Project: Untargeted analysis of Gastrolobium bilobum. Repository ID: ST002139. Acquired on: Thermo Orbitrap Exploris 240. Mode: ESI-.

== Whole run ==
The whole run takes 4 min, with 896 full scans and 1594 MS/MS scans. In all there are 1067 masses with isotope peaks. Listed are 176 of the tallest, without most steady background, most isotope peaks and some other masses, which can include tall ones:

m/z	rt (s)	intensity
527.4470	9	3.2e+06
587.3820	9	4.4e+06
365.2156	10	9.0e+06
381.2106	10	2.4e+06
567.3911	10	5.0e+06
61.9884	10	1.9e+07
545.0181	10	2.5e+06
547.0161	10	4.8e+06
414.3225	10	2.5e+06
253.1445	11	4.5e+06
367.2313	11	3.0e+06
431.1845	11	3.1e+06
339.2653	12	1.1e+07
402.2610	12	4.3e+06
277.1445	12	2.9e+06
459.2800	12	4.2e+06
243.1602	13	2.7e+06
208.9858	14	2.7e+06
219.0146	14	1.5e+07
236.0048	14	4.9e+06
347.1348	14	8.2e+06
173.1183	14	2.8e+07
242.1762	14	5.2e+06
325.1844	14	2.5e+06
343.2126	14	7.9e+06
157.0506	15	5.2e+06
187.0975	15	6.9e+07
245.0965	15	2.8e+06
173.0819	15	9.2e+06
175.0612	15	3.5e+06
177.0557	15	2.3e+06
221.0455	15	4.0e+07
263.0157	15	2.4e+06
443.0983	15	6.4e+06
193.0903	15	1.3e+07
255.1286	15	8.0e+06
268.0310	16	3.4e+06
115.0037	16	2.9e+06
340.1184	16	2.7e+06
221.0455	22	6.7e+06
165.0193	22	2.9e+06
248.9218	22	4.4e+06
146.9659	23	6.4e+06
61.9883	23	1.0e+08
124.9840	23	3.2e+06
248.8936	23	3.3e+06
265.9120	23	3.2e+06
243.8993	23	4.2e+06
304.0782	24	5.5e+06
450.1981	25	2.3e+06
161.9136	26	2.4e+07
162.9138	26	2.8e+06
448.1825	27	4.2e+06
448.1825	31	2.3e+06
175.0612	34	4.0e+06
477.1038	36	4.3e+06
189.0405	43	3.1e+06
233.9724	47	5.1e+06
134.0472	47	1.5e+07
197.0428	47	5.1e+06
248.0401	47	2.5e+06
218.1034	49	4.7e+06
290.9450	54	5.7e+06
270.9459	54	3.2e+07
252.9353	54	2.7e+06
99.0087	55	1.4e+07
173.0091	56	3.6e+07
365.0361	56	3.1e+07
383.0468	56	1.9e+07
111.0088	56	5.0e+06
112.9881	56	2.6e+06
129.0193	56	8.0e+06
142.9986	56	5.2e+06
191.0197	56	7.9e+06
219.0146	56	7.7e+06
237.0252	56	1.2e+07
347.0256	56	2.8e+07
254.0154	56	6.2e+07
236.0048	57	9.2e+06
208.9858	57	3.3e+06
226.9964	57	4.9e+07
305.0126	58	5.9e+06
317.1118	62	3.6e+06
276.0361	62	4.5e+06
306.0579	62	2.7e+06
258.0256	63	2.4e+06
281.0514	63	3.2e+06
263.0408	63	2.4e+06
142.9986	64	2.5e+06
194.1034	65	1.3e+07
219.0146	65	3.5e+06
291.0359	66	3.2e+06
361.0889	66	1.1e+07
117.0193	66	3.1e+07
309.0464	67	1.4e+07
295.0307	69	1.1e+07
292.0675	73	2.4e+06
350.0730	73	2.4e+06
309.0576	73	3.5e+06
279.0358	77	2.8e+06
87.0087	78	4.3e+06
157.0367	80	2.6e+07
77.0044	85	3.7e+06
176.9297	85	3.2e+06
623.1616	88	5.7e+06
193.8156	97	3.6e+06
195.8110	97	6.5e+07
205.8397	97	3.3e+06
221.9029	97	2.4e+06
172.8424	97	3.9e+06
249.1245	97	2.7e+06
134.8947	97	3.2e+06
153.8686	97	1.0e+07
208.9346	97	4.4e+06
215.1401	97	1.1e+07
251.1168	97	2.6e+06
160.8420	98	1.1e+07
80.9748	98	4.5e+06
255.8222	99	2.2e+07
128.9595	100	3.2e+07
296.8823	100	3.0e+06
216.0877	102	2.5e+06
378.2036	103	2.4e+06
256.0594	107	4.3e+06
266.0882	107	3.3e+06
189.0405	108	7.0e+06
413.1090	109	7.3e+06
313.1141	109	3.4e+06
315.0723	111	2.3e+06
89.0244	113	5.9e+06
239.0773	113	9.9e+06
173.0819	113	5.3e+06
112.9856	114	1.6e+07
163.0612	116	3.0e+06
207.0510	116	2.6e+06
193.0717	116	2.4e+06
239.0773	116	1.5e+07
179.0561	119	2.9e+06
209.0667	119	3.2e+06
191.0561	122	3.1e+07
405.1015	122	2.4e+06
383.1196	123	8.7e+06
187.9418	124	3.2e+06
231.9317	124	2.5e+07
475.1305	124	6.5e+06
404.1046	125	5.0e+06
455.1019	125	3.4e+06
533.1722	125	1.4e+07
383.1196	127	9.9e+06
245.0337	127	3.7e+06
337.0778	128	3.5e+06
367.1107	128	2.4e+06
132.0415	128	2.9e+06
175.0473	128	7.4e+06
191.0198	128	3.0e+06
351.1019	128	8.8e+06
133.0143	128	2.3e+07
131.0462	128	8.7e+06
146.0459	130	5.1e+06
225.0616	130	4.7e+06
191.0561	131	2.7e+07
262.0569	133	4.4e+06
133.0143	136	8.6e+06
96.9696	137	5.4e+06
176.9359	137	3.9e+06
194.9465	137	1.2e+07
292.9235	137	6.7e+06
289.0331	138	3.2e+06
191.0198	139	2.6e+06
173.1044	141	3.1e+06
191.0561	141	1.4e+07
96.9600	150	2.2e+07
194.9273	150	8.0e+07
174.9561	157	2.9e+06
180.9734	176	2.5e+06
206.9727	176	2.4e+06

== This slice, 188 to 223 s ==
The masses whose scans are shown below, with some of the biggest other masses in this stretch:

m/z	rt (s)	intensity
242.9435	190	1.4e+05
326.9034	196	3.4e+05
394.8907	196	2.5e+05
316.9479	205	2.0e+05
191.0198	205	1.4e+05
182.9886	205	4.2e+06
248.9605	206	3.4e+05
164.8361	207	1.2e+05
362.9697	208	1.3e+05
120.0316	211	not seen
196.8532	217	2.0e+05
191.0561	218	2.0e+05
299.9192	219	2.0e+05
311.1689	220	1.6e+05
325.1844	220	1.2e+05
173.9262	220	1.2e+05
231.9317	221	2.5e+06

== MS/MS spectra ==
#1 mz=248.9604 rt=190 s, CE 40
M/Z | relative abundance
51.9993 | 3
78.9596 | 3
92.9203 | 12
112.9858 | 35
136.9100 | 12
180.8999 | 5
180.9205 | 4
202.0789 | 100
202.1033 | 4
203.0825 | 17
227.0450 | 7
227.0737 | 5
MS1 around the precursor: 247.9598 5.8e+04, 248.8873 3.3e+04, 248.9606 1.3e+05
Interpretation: Reads as inorganic or metal-containing ion. (p = 0.80)

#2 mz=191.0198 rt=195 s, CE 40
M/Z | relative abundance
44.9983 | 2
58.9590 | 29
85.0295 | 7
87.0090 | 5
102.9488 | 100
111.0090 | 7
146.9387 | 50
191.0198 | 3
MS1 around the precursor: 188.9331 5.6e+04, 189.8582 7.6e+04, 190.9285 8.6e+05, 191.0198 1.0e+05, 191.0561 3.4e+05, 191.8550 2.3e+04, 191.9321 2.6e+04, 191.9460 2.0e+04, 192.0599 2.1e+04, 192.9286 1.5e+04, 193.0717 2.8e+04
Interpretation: Ion formula C6H7O7-; adduct and structure open. Some main peaks are unassigned, so the spectrum may be mixed. The spectrum may be mixed.

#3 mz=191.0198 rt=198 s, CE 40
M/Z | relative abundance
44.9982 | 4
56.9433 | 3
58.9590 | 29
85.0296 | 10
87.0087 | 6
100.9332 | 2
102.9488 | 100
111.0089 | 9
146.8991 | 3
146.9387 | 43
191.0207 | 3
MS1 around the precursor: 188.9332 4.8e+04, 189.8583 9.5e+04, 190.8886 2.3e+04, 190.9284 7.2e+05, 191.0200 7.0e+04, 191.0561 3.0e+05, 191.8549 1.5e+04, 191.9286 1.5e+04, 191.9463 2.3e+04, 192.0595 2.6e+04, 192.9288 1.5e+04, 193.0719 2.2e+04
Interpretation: Ion formula C6H7O7-; adduct and structure open. Some main peaks are unassigned, so the spectrum may be mixed. The spectrum may be mixed.

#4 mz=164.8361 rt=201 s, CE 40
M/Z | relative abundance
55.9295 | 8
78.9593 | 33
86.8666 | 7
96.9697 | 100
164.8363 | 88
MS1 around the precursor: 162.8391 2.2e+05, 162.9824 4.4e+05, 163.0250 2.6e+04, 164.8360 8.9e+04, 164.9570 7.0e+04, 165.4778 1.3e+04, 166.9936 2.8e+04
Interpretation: Reads as inorganic or metal-containing ion. A better scan would help confirm this. (p = 0.78)

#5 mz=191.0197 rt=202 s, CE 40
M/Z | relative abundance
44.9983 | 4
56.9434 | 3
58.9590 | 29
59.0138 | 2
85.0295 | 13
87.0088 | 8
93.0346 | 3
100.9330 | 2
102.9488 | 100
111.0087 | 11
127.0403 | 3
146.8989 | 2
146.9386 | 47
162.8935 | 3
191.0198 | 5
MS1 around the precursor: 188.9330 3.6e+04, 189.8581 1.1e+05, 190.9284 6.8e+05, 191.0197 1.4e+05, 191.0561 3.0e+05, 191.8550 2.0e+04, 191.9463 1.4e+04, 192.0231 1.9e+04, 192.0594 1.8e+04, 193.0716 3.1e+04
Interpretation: Ion formula C6H7O7-; adduct and structure open. Some main peaks are unassigned, so the spectrum may be mixed. The spectrum may be mixed.

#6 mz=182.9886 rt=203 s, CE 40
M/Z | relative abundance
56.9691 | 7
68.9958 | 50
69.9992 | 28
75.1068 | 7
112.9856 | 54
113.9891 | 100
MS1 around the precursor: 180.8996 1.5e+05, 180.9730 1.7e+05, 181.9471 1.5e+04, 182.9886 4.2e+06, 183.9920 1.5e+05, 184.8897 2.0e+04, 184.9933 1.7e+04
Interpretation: Best ion formula, uncertain: C3HF6O2-. Some main peaks are unassigned, so the spectrum may be mixed.

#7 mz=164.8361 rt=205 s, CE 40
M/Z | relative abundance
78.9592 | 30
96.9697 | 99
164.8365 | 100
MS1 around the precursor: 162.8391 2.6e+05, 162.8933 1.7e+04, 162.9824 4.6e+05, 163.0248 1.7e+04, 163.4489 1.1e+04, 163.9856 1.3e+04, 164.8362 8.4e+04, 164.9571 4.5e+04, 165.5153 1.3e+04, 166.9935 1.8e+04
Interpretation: Reads as inorganic or metal-containing ion. (p = 0.80)

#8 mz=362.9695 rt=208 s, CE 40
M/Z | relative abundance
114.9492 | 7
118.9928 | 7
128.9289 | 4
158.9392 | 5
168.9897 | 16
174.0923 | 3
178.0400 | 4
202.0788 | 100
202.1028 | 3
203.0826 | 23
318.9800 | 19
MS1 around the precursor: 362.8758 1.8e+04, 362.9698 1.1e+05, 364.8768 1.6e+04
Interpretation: Neutral losses: CO2 to 318.9800. Ranked ion formulas (unconfirmed): C16H12BrO3S-, score 0.09.

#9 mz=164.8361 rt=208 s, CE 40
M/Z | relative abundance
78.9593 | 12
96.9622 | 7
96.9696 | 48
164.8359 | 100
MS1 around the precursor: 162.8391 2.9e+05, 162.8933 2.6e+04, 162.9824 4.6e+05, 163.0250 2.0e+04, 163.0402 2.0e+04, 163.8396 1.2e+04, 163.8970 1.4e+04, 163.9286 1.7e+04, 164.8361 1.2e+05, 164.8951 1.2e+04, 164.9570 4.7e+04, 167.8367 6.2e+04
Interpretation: Reads as inorganic or metal-containing ion. (p = 0.80)

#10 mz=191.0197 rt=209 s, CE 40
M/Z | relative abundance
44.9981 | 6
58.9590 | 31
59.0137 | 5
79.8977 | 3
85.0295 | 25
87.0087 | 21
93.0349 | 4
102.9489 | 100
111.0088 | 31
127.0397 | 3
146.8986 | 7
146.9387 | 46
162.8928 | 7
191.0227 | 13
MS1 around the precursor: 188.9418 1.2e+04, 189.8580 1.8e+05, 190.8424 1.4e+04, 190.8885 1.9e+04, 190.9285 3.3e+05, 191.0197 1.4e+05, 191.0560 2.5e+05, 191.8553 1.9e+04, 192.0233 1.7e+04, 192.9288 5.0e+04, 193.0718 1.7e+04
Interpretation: Ion formula C6H7O7-; adduct and structure open. The spectrum may be mixed.

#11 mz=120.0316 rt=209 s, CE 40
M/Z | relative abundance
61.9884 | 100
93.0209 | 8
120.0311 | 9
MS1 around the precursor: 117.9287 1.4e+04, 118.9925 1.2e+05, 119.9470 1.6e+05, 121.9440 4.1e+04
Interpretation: Best ion formula, uncertain: C4H2N5-. A better scan would help confirm this. Some main peaks are unassigned, so the spectrum may be mixed.

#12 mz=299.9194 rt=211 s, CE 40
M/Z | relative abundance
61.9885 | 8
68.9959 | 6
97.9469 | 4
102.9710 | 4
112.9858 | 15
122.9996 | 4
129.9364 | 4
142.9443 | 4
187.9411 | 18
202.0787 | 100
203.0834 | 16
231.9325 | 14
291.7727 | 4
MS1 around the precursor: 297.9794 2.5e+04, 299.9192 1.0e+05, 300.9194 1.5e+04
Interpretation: Reads as inorganic or metal-containing ion. (p = 0.80)

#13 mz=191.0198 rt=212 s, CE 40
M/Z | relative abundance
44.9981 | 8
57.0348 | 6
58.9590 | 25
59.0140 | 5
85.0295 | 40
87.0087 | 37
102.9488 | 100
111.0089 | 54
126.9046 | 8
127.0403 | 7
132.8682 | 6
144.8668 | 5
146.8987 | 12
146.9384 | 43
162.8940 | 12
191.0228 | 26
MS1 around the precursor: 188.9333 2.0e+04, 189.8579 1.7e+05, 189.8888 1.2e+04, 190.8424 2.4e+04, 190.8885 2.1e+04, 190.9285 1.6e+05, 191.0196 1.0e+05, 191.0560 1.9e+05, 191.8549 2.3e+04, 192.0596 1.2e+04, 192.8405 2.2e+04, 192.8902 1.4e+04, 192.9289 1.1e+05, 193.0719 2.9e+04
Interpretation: Tentatively Citric acid, O=C(O)CC(O)(CC(=O)O)C(=O)O (C6H8O7, [M-H]-). The spectrum may be mixed.

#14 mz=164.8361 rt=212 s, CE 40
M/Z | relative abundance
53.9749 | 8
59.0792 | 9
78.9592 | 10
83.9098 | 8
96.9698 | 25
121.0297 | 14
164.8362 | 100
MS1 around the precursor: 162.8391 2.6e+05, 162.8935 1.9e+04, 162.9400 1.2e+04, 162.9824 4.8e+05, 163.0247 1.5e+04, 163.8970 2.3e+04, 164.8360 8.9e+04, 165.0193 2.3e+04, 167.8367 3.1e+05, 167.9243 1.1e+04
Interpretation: Reads as inorganic or metal-containing ion. (p = 0.65)

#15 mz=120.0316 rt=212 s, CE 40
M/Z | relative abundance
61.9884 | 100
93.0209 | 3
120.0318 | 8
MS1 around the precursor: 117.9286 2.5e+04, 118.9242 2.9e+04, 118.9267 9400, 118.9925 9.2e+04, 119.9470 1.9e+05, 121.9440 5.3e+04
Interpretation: Best ion formula, uncertain: C4H2N5-. A better scan would help confirm this. Some main peaks are unassigned, so the spectrum may be mixed.

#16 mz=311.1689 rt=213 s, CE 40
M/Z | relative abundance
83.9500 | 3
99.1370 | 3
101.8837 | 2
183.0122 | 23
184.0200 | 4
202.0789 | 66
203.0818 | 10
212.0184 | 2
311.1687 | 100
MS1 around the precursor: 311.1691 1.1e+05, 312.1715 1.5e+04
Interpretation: Best ion formula, uncertain: C17H27O3S-.

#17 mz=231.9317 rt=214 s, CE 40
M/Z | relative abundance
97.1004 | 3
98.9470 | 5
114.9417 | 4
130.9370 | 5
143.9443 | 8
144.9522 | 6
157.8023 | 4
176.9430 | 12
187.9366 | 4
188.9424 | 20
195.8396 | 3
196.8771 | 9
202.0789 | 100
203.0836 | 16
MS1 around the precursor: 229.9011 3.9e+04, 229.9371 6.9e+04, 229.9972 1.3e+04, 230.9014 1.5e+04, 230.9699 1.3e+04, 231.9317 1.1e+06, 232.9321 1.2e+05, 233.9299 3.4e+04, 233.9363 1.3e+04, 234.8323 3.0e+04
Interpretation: Reads as inorganic or metal-containing ion. (p = 0.80)

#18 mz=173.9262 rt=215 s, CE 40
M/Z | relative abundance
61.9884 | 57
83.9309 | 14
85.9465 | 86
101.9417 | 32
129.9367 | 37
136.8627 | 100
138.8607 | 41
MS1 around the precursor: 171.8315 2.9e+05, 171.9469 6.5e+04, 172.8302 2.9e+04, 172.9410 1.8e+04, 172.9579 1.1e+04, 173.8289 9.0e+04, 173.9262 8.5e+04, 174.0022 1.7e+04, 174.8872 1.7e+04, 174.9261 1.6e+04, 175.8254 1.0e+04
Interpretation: Reads as inorganic or metal-containing ion. (p = 0.80) The spectrum may be mixed.

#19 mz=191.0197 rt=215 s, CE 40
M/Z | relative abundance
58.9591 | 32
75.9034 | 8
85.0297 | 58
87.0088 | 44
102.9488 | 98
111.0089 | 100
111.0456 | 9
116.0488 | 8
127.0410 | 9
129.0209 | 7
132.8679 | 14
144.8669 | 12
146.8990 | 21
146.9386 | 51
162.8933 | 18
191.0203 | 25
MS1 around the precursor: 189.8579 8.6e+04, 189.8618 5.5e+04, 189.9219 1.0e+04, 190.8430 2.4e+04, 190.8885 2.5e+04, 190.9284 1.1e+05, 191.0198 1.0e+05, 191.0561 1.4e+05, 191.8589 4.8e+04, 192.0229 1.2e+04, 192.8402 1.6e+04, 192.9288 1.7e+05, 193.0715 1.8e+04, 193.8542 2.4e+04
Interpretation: Ion formula C6H7O7-; adduct and structure open. A better scan would help confirm this. The spectrum may be mixed.

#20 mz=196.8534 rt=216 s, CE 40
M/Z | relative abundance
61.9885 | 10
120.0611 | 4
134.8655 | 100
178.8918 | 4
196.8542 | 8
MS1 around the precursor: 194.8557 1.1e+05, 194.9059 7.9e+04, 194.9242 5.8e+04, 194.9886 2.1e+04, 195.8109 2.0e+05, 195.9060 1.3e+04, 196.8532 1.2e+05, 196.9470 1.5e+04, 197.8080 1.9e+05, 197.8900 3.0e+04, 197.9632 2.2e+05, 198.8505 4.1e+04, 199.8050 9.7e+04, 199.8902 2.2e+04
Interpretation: Reads as inorganic or metal-containing ion. (p = 0.65)

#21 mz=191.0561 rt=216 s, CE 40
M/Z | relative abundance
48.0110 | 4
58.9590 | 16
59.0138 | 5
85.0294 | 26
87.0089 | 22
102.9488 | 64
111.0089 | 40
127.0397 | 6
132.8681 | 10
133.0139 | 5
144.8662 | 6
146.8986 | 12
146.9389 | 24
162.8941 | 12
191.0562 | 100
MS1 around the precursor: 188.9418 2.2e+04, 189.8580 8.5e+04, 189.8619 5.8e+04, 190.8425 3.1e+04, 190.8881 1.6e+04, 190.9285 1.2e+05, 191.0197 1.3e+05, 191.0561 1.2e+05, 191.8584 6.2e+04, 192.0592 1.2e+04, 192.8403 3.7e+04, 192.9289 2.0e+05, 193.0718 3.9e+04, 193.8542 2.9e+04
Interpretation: Ion formula C7H11O6-; adduct and structure open. The spectrum may be mixed.

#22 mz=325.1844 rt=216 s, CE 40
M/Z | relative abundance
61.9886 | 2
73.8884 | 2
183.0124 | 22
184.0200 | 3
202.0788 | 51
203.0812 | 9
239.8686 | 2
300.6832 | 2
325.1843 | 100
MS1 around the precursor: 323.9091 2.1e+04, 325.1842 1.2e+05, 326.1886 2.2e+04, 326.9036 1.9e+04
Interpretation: Best ion formula, uncertain: C18H29O3S-.

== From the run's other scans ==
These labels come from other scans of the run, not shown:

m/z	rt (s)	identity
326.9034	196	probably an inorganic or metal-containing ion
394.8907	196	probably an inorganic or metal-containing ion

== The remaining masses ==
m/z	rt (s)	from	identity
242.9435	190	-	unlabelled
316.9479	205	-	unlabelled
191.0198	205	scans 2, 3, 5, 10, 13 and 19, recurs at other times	tentatively Citric acid, C6H8O7 [M-H]- (the spectrum may be mixed) (perhaps background, or a peak's tail)
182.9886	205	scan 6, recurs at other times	tentatively C3HF6O2- (the spectrum may be mixed) (perhaps background, or a peak's tail)
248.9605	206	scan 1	probably an inorganic or metal-containing ion
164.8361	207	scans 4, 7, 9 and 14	probably an inorganic or metal-containing ion
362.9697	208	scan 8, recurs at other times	unlabelled (perhaps background, or a peak's tail)
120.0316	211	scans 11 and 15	tentatively C4H2N5- (the spectrum may be mixed) (not in the survey scan, so doubtful)
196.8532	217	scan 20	probably an inorganic or metal-containing ion
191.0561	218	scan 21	probably C7H11O6- (the spectrum may be mixed)
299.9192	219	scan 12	probably an inorganic or metal-containing ion
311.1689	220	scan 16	tentatively C17H27O3S-
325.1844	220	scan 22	tentatively C18H29O3S-
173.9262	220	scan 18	probably an inorganic or metal-containing ion
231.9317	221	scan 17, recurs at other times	probably an inorganic or metal-containing ion (perhaps background, or a peak's tail)